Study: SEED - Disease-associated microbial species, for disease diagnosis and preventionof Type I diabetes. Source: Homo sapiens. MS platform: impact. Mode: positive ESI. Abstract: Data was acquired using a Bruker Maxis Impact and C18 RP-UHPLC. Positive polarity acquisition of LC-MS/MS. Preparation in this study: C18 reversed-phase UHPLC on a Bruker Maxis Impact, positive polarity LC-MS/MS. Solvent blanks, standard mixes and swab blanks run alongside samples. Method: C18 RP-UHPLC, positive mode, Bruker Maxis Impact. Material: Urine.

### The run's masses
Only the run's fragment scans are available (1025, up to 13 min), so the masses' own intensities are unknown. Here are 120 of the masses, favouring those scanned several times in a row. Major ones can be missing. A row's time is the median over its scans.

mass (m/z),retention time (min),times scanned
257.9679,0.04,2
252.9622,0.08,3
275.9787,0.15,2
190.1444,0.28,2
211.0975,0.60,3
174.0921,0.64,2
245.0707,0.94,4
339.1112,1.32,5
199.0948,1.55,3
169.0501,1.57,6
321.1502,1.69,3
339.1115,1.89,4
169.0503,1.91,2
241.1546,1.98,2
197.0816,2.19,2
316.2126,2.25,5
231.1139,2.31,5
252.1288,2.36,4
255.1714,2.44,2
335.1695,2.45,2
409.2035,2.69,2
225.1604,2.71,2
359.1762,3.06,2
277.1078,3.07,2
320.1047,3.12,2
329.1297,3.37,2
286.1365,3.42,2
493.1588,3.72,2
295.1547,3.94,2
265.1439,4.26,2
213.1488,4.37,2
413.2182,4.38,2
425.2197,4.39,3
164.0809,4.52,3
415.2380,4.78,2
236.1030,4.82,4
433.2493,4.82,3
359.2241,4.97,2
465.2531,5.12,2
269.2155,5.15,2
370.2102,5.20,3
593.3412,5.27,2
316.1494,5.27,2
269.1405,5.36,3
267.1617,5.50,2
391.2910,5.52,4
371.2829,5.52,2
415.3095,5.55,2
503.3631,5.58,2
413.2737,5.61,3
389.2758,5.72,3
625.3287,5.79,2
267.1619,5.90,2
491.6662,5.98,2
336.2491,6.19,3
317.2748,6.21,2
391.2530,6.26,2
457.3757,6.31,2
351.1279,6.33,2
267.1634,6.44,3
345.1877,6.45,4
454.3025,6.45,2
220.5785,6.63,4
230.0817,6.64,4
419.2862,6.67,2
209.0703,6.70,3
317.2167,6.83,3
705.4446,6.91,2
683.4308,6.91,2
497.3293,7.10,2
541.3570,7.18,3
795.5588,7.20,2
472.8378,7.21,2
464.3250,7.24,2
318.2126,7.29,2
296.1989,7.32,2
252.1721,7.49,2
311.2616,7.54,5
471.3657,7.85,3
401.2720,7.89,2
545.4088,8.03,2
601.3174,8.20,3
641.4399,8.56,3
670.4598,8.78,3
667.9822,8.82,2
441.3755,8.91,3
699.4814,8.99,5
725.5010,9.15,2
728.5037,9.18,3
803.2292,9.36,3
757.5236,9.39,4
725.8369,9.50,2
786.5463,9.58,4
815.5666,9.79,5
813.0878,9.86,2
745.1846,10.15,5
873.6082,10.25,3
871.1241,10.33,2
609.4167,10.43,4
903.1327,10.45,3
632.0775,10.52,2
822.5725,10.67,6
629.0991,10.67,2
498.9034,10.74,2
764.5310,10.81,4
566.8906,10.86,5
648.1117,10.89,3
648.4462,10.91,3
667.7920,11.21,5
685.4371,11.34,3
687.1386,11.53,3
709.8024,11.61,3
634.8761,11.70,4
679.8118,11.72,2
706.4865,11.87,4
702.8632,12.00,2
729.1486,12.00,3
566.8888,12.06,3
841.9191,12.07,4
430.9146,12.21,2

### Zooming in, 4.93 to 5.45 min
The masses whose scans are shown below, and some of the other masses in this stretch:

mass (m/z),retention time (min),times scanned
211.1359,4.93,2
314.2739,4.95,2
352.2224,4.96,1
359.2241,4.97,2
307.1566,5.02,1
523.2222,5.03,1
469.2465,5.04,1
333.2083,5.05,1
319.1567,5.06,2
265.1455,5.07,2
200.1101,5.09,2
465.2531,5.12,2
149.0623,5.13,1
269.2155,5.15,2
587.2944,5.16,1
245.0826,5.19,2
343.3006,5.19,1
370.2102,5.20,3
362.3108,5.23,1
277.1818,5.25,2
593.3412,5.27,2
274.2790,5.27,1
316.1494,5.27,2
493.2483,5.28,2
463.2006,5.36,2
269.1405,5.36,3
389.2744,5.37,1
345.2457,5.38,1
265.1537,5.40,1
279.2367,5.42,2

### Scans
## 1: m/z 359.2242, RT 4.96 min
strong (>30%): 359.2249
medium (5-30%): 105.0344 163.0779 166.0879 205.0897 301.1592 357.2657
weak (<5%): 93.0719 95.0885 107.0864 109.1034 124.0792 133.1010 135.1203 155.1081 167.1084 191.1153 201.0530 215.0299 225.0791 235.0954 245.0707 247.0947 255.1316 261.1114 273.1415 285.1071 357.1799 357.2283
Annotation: Best ion formula, uncertain: C22H31O4+.

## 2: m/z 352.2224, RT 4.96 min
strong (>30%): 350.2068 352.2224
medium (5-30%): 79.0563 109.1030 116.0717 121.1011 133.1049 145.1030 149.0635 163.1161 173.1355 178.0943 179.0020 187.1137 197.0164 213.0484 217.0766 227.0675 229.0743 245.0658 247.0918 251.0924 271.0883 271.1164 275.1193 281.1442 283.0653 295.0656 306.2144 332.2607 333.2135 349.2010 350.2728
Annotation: Losses from the precursor: CH2O2 to 306.2144. Fragments with one fitting formula: 116.0717 C5H10NO2+, 109.1030 C8H13+.

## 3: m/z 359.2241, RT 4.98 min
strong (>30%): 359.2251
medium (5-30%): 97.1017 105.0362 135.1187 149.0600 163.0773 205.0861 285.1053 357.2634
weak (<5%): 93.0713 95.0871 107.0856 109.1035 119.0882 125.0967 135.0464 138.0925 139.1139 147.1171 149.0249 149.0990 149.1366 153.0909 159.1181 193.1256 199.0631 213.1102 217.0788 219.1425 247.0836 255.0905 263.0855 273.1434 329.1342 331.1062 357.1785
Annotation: Fragments with one fitting formula: 135.1187 C10H15+, 97.1017 C7H13+, 95.0871 C7H11+, 93.0713 C7H9+.

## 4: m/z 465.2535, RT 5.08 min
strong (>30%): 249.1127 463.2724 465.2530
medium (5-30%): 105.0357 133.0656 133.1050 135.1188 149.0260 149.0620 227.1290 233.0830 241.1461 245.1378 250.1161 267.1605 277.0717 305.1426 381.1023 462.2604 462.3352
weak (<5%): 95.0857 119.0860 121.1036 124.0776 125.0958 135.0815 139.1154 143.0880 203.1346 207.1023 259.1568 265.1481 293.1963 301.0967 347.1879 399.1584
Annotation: Fragments with one fitting formula: 135.1188 C10H15+, 124.0776 C7H10NO+.

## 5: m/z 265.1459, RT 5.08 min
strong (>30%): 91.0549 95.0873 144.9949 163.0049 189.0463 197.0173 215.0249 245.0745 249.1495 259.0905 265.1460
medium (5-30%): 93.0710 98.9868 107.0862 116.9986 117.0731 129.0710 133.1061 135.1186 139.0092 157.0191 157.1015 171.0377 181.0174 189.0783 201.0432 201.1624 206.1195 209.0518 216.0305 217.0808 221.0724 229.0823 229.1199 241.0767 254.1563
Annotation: Best ion formula, uncertain: C15H21O4+. A better scan would help confirm this. Much of the strong signal is not assigned to this ion.

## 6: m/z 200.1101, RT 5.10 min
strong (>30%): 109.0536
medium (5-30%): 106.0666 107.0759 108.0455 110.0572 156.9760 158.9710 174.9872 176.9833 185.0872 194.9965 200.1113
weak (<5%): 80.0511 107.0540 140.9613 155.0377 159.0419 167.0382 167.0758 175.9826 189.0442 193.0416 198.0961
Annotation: Formula candidates: C10H18NOS+ 0.20.

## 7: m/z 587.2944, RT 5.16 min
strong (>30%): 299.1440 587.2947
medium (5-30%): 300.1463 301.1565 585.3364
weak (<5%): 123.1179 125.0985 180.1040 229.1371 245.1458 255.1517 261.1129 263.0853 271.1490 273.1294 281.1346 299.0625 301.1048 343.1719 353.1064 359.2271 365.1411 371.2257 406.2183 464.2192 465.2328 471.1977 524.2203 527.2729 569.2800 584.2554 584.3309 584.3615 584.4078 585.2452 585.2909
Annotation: Best ion formula, uncertain: C33H39N4O6+. Confidence 0.73.
Peak formulas, by exact mass: 299.1440 C22H19O+
Possible structures for C33H38N4O6 [M+H]+ (probability): C=CC1=C(C)C(=O)NC1=Cc1[nH]c(Cc2[nH]c(CC3=NC(=O)C(CC)=C3C)c(C)c2CCC(=O)O)c(CCC(=O)O)c1C, p=42%; none of these, p=58%

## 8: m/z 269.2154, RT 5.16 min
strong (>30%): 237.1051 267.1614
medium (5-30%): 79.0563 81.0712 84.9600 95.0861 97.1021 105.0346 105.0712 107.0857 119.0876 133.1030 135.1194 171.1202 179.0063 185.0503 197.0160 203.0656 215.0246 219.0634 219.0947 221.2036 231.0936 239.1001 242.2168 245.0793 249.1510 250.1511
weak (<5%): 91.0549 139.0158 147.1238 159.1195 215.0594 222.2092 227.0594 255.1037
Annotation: Fragments with one fitting formula: 81.0712 C6H9+.

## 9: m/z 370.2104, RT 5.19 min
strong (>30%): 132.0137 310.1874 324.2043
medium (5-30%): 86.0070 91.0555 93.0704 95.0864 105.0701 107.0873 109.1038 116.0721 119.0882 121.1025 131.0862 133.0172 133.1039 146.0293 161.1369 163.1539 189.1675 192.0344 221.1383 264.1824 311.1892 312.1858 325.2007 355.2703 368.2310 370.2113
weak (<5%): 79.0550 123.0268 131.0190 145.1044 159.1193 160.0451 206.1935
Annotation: Losses from the precursor: CH2O2 to 324.2043, C2H4O2 to 310.1874. Fragments with one fitting formula: 163.1539 C6H19N4O+, 121.1025 C9H13+, 116.0721 C5H10NO2+, 107.0873 C8H11+, 95.0864 C7H11+.

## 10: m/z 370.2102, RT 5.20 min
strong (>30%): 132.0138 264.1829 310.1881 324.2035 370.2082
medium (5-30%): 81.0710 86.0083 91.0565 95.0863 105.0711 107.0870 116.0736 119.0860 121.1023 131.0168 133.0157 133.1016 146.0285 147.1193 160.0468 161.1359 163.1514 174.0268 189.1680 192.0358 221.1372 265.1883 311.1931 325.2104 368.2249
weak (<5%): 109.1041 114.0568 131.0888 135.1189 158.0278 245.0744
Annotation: Losses from the precursor: CH2O2 to 324.2035, C2H4O2 to 310.1881. Fragments with one fitting formula: 121.1023 C9H13+, 107.0870 C8H11+, 95.0863 C7H11+, 81.0710 C6H9+.

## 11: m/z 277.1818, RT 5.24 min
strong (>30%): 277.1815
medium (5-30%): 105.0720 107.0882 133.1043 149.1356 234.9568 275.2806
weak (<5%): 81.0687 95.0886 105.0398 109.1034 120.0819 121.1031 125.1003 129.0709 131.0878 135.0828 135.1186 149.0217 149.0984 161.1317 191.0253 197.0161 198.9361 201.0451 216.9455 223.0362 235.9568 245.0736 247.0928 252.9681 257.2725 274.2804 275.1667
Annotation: Fragments with one fitting formula: 135.1186 C10H15+, 121.1031 C9H13+.

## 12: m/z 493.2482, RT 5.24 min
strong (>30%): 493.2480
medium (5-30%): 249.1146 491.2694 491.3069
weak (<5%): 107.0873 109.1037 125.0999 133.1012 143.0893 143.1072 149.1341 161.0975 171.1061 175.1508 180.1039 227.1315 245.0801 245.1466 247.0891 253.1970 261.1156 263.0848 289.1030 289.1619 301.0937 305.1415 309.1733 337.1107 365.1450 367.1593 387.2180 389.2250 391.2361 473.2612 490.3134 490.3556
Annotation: Fragments with one fitting formula: 149.1341 C11H17+, 107.0873 C8H11+.

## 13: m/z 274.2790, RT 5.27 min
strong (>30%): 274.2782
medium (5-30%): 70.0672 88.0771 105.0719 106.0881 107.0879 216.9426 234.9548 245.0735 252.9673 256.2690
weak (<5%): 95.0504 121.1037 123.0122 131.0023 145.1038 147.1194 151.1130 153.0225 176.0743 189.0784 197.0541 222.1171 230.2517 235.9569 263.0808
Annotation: Losses from the precursor: H2O to 256.2690. Fragments with one fitting formula: 106.0881 C4H12NO2+.

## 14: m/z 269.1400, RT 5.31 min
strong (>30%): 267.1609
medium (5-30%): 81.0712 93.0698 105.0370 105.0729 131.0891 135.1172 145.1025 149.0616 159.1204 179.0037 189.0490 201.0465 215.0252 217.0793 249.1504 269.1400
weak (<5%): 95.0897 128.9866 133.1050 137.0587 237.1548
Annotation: Best ion formula, uncertain: C14H21O5+. A better scan would help confirm this. Much of the strong signal is not assigned to this ion.

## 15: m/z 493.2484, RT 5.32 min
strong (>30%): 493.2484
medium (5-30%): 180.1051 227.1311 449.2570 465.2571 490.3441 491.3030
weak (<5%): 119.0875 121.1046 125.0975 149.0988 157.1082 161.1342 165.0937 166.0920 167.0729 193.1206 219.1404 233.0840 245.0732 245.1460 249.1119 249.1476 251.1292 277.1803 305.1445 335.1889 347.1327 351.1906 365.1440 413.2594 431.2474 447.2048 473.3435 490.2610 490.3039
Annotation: Losses from the precursor: CO to 465.2571, CO2 to 449.2570.

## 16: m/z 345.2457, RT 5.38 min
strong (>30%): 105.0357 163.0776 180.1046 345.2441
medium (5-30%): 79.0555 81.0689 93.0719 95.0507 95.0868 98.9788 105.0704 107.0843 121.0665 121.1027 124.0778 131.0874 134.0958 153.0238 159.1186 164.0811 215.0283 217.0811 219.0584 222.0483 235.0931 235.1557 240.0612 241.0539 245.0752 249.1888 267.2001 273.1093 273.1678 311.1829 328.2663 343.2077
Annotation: Fragments with one fitting formula: 121.1027 C9H13+, 95.0868 C7H11+, 79.0555 C6H7+.

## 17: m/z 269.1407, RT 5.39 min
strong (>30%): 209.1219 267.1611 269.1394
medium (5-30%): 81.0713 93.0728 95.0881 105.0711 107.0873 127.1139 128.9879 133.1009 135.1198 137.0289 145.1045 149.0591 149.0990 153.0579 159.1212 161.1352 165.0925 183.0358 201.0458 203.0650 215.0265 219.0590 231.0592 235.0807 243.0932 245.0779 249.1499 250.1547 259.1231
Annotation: Best ion formula, uncertain: C14H21O5+. A better scan would help confirm this. Much of the strong signal is not assigned to this ion.

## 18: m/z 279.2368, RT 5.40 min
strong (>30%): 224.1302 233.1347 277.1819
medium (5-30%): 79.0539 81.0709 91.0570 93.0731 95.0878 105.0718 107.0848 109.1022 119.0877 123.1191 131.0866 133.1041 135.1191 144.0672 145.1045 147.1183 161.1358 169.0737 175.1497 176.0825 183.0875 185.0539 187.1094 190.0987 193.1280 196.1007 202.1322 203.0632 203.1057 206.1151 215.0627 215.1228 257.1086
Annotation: Unassigned.

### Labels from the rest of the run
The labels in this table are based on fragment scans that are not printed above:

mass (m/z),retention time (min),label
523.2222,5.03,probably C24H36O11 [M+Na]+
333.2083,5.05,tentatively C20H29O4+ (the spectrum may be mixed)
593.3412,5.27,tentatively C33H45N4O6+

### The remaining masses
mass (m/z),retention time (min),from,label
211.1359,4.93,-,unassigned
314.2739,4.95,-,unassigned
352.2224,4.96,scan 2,unassigned
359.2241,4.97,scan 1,tentatively C22H31O4+
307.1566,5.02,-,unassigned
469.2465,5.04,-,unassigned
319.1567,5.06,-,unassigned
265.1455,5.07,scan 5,tentatively C15H21O4+ (the spectrum may be mixed)
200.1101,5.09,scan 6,unassigned
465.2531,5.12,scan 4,unassigned
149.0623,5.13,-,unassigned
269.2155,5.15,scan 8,unassigned
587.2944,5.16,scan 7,tentatively C33H39N4O6+
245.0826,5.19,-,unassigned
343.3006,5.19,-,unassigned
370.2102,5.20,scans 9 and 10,unassigned
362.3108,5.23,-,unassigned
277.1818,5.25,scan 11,unassigned
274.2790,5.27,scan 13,unassigned
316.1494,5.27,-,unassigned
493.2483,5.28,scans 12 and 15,unassigned
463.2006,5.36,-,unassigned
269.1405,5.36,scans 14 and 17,tentatively C14H21O5+ (the spectrum may be mixed)
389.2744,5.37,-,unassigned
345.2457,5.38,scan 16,unassigned
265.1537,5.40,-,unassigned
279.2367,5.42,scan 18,unassigned